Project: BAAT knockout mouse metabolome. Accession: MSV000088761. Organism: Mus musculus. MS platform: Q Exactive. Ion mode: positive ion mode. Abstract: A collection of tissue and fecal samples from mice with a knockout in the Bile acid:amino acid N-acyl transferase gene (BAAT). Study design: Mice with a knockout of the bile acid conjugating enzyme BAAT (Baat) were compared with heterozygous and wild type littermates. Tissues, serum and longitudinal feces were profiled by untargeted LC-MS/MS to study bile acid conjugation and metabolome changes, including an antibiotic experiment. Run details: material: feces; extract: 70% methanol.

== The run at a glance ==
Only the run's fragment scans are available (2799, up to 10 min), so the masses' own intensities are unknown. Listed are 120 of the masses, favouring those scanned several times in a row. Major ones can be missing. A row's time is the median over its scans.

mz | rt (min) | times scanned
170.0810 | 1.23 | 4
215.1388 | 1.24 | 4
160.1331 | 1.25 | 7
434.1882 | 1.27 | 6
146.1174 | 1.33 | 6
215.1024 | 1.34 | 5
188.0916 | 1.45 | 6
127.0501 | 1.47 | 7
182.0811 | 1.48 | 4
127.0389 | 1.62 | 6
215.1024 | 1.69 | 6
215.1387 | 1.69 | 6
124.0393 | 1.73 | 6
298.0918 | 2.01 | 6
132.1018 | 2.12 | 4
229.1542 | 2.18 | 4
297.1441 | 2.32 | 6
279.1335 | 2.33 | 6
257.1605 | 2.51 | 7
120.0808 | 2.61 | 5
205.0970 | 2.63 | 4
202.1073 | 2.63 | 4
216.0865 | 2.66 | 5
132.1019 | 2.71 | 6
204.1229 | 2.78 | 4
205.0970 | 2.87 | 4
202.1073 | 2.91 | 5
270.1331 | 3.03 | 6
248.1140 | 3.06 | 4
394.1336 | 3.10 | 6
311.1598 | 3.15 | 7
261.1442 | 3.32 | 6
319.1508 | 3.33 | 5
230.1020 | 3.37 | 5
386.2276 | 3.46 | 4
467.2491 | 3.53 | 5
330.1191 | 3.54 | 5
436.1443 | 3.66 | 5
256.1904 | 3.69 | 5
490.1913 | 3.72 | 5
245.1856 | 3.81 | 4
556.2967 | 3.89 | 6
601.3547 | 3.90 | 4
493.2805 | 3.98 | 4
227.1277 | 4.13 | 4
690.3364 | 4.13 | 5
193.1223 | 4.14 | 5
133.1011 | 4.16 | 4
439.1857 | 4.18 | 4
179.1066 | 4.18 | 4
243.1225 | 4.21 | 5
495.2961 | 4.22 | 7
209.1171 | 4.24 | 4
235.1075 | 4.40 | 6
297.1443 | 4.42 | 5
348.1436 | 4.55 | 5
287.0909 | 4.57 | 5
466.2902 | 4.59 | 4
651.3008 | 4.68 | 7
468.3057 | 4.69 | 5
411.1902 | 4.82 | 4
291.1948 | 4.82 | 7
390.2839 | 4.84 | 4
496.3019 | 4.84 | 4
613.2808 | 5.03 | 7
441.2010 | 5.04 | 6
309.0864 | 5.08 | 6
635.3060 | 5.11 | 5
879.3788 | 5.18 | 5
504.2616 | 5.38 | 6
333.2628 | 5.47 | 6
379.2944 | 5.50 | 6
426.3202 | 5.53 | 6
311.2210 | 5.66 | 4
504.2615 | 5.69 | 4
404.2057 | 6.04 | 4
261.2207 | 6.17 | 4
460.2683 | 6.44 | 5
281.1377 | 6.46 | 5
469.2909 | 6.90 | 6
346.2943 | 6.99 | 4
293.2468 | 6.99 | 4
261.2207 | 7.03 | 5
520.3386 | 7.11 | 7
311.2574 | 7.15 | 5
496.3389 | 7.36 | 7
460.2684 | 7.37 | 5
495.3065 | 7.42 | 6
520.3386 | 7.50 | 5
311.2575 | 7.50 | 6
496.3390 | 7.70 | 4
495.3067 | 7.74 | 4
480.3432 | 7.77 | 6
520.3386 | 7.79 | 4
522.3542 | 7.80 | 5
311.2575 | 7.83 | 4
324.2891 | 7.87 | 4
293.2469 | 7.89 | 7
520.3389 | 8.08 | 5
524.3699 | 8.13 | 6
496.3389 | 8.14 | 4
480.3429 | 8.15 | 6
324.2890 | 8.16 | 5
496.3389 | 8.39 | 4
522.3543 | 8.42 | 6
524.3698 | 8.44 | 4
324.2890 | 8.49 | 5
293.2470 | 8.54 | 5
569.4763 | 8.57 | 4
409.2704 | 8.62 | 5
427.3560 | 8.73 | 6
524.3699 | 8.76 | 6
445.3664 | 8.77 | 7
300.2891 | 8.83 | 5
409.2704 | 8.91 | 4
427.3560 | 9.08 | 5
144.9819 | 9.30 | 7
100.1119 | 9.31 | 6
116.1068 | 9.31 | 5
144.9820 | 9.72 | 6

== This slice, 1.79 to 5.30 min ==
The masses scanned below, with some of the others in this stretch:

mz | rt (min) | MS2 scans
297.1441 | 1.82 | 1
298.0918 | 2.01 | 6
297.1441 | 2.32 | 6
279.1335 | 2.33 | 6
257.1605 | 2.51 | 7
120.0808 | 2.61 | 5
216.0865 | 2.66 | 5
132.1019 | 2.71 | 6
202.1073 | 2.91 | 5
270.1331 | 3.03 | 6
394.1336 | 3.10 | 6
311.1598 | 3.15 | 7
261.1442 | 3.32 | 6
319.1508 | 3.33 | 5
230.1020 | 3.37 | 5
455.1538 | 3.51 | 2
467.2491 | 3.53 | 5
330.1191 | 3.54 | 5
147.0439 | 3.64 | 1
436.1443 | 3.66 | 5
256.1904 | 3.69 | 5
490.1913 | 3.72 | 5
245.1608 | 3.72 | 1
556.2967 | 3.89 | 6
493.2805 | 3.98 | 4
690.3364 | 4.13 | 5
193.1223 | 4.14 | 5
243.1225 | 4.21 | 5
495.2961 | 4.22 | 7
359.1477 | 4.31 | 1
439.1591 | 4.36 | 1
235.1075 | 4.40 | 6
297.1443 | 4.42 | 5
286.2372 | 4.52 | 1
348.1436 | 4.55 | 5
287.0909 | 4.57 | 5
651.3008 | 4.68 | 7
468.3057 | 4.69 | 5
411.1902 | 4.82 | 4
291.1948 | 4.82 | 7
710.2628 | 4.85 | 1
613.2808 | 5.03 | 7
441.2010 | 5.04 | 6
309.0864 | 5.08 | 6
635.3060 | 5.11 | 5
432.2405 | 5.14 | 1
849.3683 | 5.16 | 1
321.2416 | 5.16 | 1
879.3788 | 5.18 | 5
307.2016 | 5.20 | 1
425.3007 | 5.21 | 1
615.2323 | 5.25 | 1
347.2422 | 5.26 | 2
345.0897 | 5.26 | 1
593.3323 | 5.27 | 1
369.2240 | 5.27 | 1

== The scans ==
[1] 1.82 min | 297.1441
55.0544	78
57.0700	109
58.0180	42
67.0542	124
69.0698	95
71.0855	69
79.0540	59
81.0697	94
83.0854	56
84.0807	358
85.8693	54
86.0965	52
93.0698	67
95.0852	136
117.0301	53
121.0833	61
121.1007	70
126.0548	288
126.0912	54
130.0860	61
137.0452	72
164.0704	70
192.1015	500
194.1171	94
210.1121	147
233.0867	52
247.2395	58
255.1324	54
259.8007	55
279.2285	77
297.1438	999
C14H21N2O5+; most likely C14H20N2O5 as [M+H]+. No structure assigned. Class: Carboxylic acids and derivatives. A better scan would help confirm this.
Peak formulas, by exact mass: 297.1438: C14H21N2O5+ precursor; 210.1121: C11H16NO3+ (loss of C3H5NO2); 194.1171: C11H16NO2+ (loss of C3H5NO3); 192.1015: C11H14NO2+ (loss of C3H7NO3); 164.0704: C9H10NO2+ (loss of C5H11NO3); 137.0452: C4H9O5+ (loss of C10H12N2); 130.0860: C6H12NO2+ (loss of C8H9NO3); 126.0912: C7H12NO+ (loss of C7H9NO4); 126.0548: C6H8NO2+ (loss of C8H13NO3); 121.1007: C9H13+ (loss of C5H8N2O5); 117.0301: C3H5N2O3+ (loss of C11H16O2); 95.0852: C7H11+; 93.0698: C7H9+; 86.0965: C5H12N+; 84.0807: C5H10N+; 83.0854: C6H11+; 81.0697: C6H9+; 79.0540: C6H7+; 71.0855: C5H11+; 69.0698: C5H9+; 67.0542: C5H7+; 57.0700: C4H9+; 55.0544: C4H7+
Ranked candidates for C14H20N2O5 [M+H]+: CC(=O)NC(CCCCn1cc(O)c(=O)cc1C)C(=O)O (in silico): 9%; CC(=O)NC(CCCCn1ccc(=O)c(O)c1C)C(=O)O (in silico): 6%; none of these: 85%

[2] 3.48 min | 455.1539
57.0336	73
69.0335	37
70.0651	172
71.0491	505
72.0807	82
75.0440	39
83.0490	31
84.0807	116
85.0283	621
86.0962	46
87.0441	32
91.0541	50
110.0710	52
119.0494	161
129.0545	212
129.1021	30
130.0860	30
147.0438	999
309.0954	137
Mass differences fit C6H10O4 to 309.0954. Low-mass fragments fit 129.0545 C6H9O3+, 110.0710 C5H8N3+, 91.0541 C7H7+, 85.0283 C4H5O2+, 84.0807 C5H10N+, 72.0807 C4H10N+, 71.0491 C4H7O+, 70.0651 C4H8N+, 57.0336 C3H5O+. Often a marker: 70.0651 (proline immonium); isomers are possible.

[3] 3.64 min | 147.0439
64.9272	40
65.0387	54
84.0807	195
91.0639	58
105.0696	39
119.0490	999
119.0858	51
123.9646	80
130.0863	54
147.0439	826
Mass differences fit CO to 119.0490. Low-mass fragments fit 84.0807 C5H10N+, 65.0387 C5H5+. Often a marker: 84.0807 (lysine or pipecolate immonium); isomers are possible.

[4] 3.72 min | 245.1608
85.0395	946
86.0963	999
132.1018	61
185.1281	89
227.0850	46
C10H21N4O3+; most likely C10H20N4O3 as [M+H]+. No structure assigned. A better scan would help confirm this.
Peak formulas, by exact mass: 185.1281: C9H17N2O2+ (loss of CH4N2O); 132.1018: C6H14NO2+ (loss of C4H7N3O); 86.0963: C5H12N+ (loss of C5H9N3O3); 85.0395: C3H5N2O+ (loss of C7H16N2O2)
Ranked candidates for C10H20N4O3 [M+H]+: CCC(C)C(NC(=O)CN(C)C(=N)N)C(=O)O: 8%; CC(C)CC(NC(=O)CN(C)C(=N)N)C(=O)O: 7%; none of these: 85%

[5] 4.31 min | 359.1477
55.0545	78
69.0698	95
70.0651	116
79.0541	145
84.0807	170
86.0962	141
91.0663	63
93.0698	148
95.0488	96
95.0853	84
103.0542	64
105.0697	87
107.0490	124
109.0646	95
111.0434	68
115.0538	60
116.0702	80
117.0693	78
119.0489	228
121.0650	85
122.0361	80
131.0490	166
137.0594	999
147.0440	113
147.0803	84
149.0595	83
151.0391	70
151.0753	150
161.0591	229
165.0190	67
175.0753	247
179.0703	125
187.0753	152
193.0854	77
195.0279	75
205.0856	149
Low-mass fragments fit 151.0753 C9H11O2+, 121.0650 C8H9O+, 117.0693 C9H9+, 116.0702 C5H10NO2+, 115.0538 C9H7+, 109.0646 C7H9O+, 107.0490 C7H7O+, 105.0697 C8H9+, 103.0542 C8H7+, 95.0853 C7H11+, 95.0488 C6H7O+, 93.0698 C7H9+, 86.0962 C5H12N+, 84.0807 C5H10N+, 79.0541 C6H7+, 70.0651 C4H8N+, 69.0698 C5H9+, 55.0545 C4H7+. Often a marker: 84.0807 (lysine or pipecolate immonium); isomers are possible.

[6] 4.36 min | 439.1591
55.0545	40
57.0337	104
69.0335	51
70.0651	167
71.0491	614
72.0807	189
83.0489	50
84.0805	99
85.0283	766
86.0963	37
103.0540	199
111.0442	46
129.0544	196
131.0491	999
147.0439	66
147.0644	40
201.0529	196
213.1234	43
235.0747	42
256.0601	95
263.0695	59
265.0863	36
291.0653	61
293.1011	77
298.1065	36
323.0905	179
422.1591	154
Low-mass fragments fit 129.0544 C6H9O3+, 103.0540 C8H7+, 85.0283 C4H5O2+, 84.0805 C5H10N+, 83.0489 C5H7O+, 72.0807 C4H10N+, 71.0491 C4H7O+, 70.0651 C4H8N+, 69.0335 C4H5O+, 57.0337 C3H5O+. Often a marker: 70.0651 (proline immonium); isomers are possible.

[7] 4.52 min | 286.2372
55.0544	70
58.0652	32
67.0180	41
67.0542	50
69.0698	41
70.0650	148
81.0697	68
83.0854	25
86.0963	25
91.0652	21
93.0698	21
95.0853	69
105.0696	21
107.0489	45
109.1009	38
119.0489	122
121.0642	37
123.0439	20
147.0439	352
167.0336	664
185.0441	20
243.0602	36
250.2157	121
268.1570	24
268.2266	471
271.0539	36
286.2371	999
C16H32NO3+; most likely C16H31NO3 as [M+H]+. No structure assigned.
Peak formulas, by exact mass: 286.2371: C16H32NO3+ precursor; 268.2266: C16H30NO2+ (loss of H2O); 250.2157: C16H28NO+ (loss of 2 H2O); 121.0642: C8H9O+; 119.0489: C8H7O+; 109.1009: C8H13+ (loss of C8H19NO3); 107.0489: C7H7O+; 95.0853: C7H11+ (loss of C9H21NO3); 81.0697: C6H9+; 70.0650: C4H8N+; 69.0698: C5H9+; 67.0542: C5H7+; 67.0180: C4H3O+; 58.0652: C3H8N+; 55.0544: C4H7+
Ranked candidates for C16H31NO3 [M+H]+: CC1NC(CCCCCCCCCC(=O)O)CCC1O (in silico): 15%; none of these: 85%

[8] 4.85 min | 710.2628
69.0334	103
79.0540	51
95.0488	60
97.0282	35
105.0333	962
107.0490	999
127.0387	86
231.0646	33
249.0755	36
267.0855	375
Low-mass fragments fit 127.0387 C6H7O3+, 107.0490 C7H7O+, 95.0488 C6H7O+, 79.0540 C6H7+, 69.0334 C4H5O+. Formula candidates: C33H44NO16+ 0.47.

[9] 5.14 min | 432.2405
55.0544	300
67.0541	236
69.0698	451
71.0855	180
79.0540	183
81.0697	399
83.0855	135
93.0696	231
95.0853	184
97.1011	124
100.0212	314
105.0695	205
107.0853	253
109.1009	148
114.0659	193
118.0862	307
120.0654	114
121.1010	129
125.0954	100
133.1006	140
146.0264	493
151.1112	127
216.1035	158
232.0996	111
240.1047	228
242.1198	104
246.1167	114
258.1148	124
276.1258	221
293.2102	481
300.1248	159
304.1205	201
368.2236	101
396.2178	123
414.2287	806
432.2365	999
Formula candidates: C21H38NO6S+ 0.82. Top candidate: [M+H]+ of C21H37NO6S. Assuming C21H38NO6S+: fragment formulas: 414.2287 C21H36NO5S+, 368.2236 C20H34NO3S+, 304.1205 C13H22NO5S+, 300.1248 C14H22NO4S+, 293.2102 C18H29O3+, 276.1258 C12H22NO4S+, 258.1148 C12H20NO3S+, 242.1198 C12H20NO2S+, 240.1047 C12H18NO2S+, 232.0996 C10H18NO3S+, 151.1112 C10H15O+, 146.0264 C5H8NO2S+, 133.1006 C10H13+, 125.0954 C8H13O+, 121.1010 C9H13+, 120.0654 C4H10NO3+, 118.0862 C5H12NO2+, 109.1009 C8H13+, 107.0853 C8H11+, 105.0695 C8H9+, 100.0212 C4H6NS+, 97.1011 C7H13+, 95.0853 C7H11+, 93.0696 C7H9+, 83.0855 C6H11+, 81.0697 C6H9+, 79.0540 C6H7+, 71.0855 C5H11+, 69.0698 C5H9+, 67.0541 C5H7+, 55.0544 C4H7+.

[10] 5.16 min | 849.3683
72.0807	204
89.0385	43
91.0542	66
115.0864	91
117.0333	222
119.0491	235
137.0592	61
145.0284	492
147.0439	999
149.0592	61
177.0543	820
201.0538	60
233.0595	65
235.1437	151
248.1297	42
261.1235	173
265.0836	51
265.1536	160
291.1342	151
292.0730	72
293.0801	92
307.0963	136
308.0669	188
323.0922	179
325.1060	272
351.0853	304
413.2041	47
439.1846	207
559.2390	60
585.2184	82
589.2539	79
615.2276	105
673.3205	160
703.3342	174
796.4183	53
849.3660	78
C47H53N4O11+; most likely C47H52N4O11 as [M+H]+. No structure assigned.
Peak formulas, by exact mass: 849.3660: C47H53N4O11+ precursor; 673.3205: C37H45N4O8+ (loss of C10H8O3); 615.2276: C29H35N4O11+; 589.2539: C33H37N2O8+; 585.2184: C28H33N4O10+; 559.2390: C27H35N4O9+; 439.1846: C24H27N2O6+; 351.0853: C20H15O6+; 325.1060: C19H17O5+; 323.0922: C20H11N4O+; 308.0669: C16H10N3O4+; 293.0801: C18H13O4+; 291.1342: C15H19N2O4+; 265.1536: C14H21N2O3+; 261.1235: C14H17N2O3+; 235.1437: C13H19N2O2+; 233.0595: C16H9O2+; 201.0538: C12H9O3+; 177.0543: C10H9O3+; 149.0592: C9H9O2+; 147.0439: C9H7O2+; 145.0284: C9H5O2+; 137.0592: C8H9O2+; 119.0491: C8H7O+; 117.0333: C8H5O+; 115.0864: C5H11N2O+; 91.0542: C7H7+; 89.0385: C7H5+; 72.0807: C4H10N+

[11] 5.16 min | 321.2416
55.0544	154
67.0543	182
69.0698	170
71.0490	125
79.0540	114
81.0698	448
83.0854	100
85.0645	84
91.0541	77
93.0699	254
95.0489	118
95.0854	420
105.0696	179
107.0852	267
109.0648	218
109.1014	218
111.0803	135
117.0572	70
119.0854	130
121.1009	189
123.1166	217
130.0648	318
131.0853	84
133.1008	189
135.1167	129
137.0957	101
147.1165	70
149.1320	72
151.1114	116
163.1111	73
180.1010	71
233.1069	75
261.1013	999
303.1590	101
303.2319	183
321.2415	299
The ion is C20H33O3+.
Peak formulas, by exact mass: 321.2415: C20H33O3+ precursor; 303.2319: C20H31O2+ (loss of H2O); 163.1111: C11H15O+ (loss of C9H18O2); 151.1114: C10H15O+ (loss of C10H18O2); 149.1320: C11H17+ (loss of C9H16O3); 147.1165: C11H15+ (loss of C9H18O3); 137.0957: C9H13O+ (loss of C11H20O2); 135.1167: C10H15+ (loss of C10H18O3); 133.1008: C10H13+ (loss of C10H20O3); 131.0853: C10H11+ (loss of C10H22O3); 123.1166: C9H15+ (loss of C11H18O3); 121.1009: C9H13+; 119.0854: C9H11+; 111.0803: C7H11O+; 109.1014: C8H13+; 109.0648: C7H9O+; 107.0852: C8H11+; 105.0696: C8H9+; 95.0854: C7H11+; 95.0489: C6H7O+; 93.0699: C7H9+; 91.0541: C7H7+; 85.0645: C5H9O+; 83.0854: C6H11+; 81.0698: C6H9+; 79.0540: C6H7+; 71.0490: C4H7O+; 69.0698: C5H9+; 67.0543: C5H7+; 55.0544: C4H7+

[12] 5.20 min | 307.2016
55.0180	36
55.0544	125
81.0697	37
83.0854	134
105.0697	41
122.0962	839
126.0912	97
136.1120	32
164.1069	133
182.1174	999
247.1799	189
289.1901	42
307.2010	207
Tentative composition C17H27N2O3+.
Peak formulas, by exact mass: 307.2010: C17H27N2O3+ precursor; 289.1901: C17H25N2O2+ (loss of H2O); 247.1799: C15H23N2O+ (loss of C2H4O2); 182.1174: C10H16NO2+ (loss of C7H11NO); 164.1069: C10H14NO+ (loss of C7H13NO2); 126.0912: C7H12NO+ (loss of C10H15NO2); 122.0962: C8H12N+ (loss of C9H15NO3); 105.0697: C8H9+; 83.0854: C6H11+; 55.0544: C4H7+

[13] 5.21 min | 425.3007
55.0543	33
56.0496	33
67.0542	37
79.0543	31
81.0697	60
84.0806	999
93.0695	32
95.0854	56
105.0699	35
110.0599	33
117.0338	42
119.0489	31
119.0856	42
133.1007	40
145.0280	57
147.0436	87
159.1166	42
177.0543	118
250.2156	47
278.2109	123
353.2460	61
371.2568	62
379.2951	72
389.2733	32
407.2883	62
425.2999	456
The ion is C23H41N2O5+. A better scan would help confirm this.
Peak formulas, by exact mass: 425.2999: C23H41N2O5+ precursor; 407.2883: C23H39N2O4+ (loss of H2O); 379.2951: C22H39N2O3+ (loss of CH2O2); 278.2109: C17H28NO2+ (loss of C6H13NO3); 250.2156: C16H28NO+ (loss of C7H13NO4); 177.0543: C10H9O3+; 159.1166: C12H15+; 147.0436: C9H7O2+; 145.0280: C9H5O2+; 133.1007: C10H13+; 119.0856: C9H11+; 117.0338: C8H5O+; 95.0854: C7H11+; 84.0806: C5H10N+; 81.0697: C6H9+

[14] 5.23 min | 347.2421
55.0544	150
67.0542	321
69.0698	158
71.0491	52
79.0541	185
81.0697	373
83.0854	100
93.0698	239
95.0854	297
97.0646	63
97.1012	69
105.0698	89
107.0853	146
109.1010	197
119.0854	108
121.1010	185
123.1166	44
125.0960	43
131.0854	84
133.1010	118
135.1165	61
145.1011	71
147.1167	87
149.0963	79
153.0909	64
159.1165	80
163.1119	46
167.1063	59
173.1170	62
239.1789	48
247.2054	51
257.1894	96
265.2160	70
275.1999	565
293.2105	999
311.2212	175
C18H35O6+; most likely C18H34O6 as [M+H]+. No structure assigned. Class: Fatty Acyls.
Peak formulas, by exact mass: 311.2212: C18H31O4+ (loss of 2 H2O); 293.2105: C18H29O3+ (loss of 3 H2O); 275.1999: C18H27O2+; 265.2160: C17H29O2+; 257.1894: C18H25O+; 247.2054: C17H27O+; 173.1170: C9H17O3+ (loss of C9H18O3); 167.1063: C10H15O2+; 163.1119: C11H15O+; 159.1165: C12H15+; 153.0909: C9H13O2+; 149.0963: C10H13O+; 147.1167: C11H15+; 145.1011: C11H13+; 135.1165: C10H15+; 133.1010: C10H13+; 131.0854: C10H11+; 125.0960: C8H13O+; 123.1166: C9H15+; 121.1010: C9H13+; 119.0854: C9H11+; 109.1010: C8H13+; 107.0853: C8H11+; 105.0698: C8H9+; 97.1012: C7H13+; 97.0646: C6H9O+; 95.0854: C7H11+; 93.0698: C7H9+; 83.0854: C6H11+; 81.0697: C6H9+; 79.0541: C6H7+; 71.0491: C4H7O+; 69.0698: C5H9+; 67.0542: C5H7+; 55.0544: C4H7+

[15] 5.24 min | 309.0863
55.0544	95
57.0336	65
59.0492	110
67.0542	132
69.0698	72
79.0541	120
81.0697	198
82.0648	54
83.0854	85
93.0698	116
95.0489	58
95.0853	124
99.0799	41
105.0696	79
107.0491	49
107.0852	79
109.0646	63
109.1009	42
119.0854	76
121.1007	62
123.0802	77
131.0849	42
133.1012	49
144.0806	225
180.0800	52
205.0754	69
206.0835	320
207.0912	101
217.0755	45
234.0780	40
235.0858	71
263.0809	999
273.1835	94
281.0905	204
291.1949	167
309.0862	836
Likely Flazin, O=C(O)c1cc2c([nH]c3ccccc32)c(-c2ccc(CO)o2)n1 (C17H12N2O4, [M+H]+). Class: Harmala alkaloids.
Peak formulas, by exact mass: 309.0862: C17H13N2O4+ precursor; 263.0809: C16H11N2O2+ (loss of CH2O2); 235.0858: C15H11N2O+ (loss of C2H2O3); 217.0755: C15H9N2+ (loss of C2H4O4); 207.0912: C14H11N2+ (loss of C3H2O4); 206.0835: C14H10N2+•; 205.0754: C14H9N2+ (loss of C3H4O4); 180.0800: C13H10N+ (loss of C4H3NO4); 107.0491: C7H7O+; 95.0489: C6H7O+; 79.0541: C6H7+; 67.0542: C5H7+; 57.0336: C3H5O+
Ranked candidates for C17H12N2O4 [M+H]+: Flazin, O=C(O)c1cc2c([nH]c3ccccc32)c(-c2ccc(CO)o2)n1: 71%; none of these: 29%

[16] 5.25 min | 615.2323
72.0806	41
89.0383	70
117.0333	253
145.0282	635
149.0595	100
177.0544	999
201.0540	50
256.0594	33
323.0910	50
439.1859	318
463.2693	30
C34H35N2O9+; most likely C34H34N2O9 as [M+H]+. No structure assigned.
Peak formulas, by exact mass: 439.1859: C24H27N2O6+ (loss of C10H8O3); 323.0910: C19H15O5+; 201.0540: C12H9O3+; 177.0544: C10H9O3+; 149.0595: C9H9O2+; 145.0282: C9H5O2+; 117.0333: C8H5O+; 89.0383: C7H5+; 72.0806: C4H10N+

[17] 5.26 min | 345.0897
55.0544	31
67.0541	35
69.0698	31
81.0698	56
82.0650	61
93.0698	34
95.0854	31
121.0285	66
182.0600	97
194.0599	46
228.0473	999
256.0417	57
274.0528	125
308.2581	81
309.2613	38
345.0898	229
C17H17N2O4S+; most likely C17H16N2O4S as [M+H]+. No structure assigned.
Peak formulas, by exact mass: 345.0898: C17H17N2O4S+ precursor; 274.0528: C14H12NO3S+ (loss of C3H5NO); 256.0417: C14H10NO2S+ (loss of C3H7NO2); 228.0473: C13H10NOS+ (loss of C4H7NO3); 194.0599: C13H8NO+ (loss of C4H9NO3S); 182.0600: C12H8NO+ (loss of C5H9NO3S); 121.0285: C7H5O2+; 82.0650: C5H8N+; 81.0698: C6H9+

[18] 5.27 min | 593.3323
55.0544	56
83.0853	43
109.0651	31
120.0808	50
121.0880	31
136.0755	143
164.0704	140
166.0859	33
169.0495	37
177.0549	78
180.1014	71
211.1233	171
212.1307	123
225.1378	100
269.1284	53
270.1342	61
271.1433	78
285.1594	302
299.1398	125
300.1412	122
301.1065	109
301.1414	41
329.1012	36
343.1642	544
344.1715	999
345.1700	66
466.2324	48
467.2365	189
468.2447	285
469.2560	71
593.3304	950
C33H45N4O6+; most likely C33H44N4O6 as [M+H]+. No structure assigned. Class: Tetrapyrroles and derivatives. A better scan would help confirm this.
Peak formulas, by exact mass: 593.3304: C33H45N4O6+ precursor; 466.2324: C26H32N3O5+ (loss of C7H13NO); 344.1715: C19H24N2O4+•; 343.1642: C19H23N2O4+; 301.1065: C17H17O5+; 285.1594: C17H21N2O2+; 271.1433: C16H19N2O2+; 270.1342: C13H20NO5+; 269.1284: C16H17N2O2+; 225.1378: C15H17N2+; 212.1307: C14H16N2+•; 211.1233: C14H15N2+; 180.1014: C10H14NO2+; 177.0549: C10H9O3+; 164.0704: C9H10NO2+; 136.0755: C8H10NO+; 120.0808: C8H10N+; 83.0853: C6H11+; 55.0544: C4H7+
Ranked candidates for C33H44N4O6 [M+H]+: Urobilinogen, CCC1=C(C)C(Cc2[nH]c(Cc3[nH]c(CC4NC(=O)C(C)=C4CC)c(C)c3CCC(=O)O)c(CCC(=O)O)c2C)NC1=O: 41%; CCC=C(C)C(Cc1[nH]c(C=C2N=C(CC3NC(=O)C(C)=C3CC)C(C)=C2CCC(=O)O)c(CCC(=O)O)c1C)NC=O: 7%; none of these: 52%

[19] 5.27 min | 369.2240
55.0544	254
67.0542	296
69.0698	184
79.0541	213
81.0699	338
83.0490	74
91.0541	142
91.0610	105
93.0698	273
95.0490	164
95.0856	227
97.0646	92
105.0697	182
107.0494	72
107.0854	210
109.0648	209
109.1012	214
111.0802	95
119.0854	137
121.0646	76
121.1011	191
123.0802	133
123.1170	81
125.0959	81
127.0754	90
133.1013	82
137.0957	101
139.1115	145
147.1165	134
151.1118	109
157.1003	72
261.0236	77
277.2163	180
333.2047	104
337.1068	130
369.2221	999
Appears at about the same time as scan 14, and together they fit one molecule, C18H34O6, as [M+H]+ there and [M+Na]+ here. That would make the ion C18H34NaO6+.
Peak formulas, by exact mass: 369.2221: C18H34NaO6+ precursor; 277.2163: C18H29O2+; 157.1003: C12H13+; 151.1118: C10H15O+; 147.1165: C11H15+; 139.1115: C9H15O+; 137.0957: C9H13O+; 133.1013: C10H13+; 127.0754: C7H11O2+; 125.0959: C8H13O+; 123.1170: C9H15+; 123.0802: C8H11O+; 121.1011: C9H13+; 121.0646: C8H9O+; 119.0854: C9H11+; 111.0802: C7H11O+; 109.1012: C8H13+; 109.0648: C7H9O+; 107.0854: C8H11+; 107.0494: C7H7O+; 105.0697: C8H9+; 97.0646: C6H9O+; 95.0856: C7H11+; 95.0490: C6H7O+; 93.0698: C7H9+; 91.0541: C7H7+; 83.0490: C5H7O+; 81.0699: C6H9+; 79.0541: C6H7+; 69.0698: C5H9+; 67.0542: C5H7+; 55.0544: C4H7+

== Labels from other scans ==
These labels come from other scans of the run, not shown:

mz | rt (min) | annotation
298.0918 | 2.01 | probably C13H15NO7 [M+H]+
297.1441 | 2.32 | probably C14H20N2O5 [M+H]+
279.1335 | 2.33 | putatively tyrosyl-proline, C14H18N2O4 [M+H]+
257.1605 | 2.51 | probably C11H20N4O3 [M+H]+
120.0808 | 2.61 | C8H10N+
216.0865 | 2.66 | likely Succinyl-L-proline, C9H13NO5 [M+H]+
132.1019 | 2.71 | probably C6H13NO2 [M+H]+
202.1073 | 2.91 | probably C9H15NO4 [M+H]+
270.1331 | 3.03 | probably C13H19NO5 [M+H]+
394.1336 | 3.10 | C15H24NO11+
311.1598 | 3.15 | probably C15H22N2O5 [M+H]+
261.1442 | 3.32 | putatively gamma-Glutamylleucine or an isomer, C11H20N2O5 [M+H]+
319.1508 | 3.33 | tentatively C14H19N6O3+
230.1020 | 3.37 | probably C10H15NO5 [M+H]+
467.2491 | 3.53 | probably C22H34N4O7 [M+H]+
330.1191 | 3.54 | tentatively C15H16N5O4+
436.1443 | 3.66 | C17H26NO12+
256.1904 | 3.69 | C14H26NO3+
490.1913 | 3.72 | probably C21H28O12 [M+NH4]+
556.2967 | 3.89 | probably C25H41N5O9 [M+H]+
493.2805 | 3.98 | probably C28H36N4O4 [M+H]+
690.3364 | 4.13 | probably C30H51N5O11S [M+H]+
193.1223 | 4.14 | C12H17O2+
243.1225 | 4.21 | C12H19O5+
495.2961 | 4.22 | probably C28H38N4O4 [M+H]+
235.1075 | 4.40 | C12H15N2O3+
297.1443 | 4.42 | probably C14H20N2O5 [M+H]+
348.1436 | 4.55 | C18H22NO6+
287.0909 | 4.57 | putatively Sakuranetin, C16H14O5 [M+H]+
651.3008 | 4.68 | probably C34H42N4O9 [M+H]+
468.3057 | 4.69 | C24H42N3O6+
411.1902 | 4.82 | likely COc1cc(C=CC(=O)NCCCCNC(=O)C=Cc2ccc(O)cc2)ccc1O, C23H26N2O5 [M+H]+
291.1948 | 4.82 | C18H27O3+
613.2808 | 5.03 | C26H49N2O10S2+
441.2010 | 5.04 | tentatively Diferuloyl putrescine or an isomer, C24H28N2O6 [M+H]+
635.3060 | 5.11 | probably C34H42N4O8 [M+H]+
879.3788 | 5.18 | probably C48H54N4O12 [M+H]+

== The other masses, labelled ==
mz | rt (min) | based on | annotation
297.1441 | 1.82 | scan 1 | probably C14H20N2O5 [M+H]+
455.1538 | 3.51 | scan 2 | not assigned
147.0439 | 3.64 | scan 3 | not assigned
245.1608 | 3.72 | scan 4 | probably C10H20N4O3 [M+H]+
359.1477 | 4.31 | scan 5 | not assigned
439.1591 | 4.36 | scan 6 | not assigned
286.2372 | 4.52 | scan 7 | probably C16H31NO3 [M+H]+
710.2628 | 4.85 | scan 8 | not assigned
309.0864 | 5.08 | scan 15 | likely Flazin, C17H12N2O4 [M+H]+
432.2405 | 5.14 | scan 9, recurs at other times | not assigned (perhaps background, or a peak's tail)
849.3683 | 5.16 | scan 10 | probably C47H52N4O11 [M+H]+
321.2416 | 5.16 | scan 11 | C20H33O3+
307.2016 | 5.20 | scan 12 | tentatively C17H27N2O3+
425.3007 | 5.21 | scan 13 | probably C23H41N2O5+
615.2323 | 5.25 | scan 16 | probably C34H34N2O9 [M+H]+
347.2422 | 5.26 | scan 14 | probably C18H34O6 [M+H]+
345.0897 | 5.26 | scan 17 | probably C17H16N2O4S [M+H]+
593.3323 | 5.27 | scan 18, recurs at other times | probably C33H44N4O6 [M+H]+ (perhaps background, or a peak's tail)
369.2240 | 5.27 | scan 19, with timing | probably [M+Na]+ of the molecule that gives 347.2422 (C18H34O6)

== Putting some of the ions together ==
- At 5.26 min, 2 masses probably come from one molecule, C18H34O6: 347.2422 [M+H]+ and 369.2240 [M+Na]+.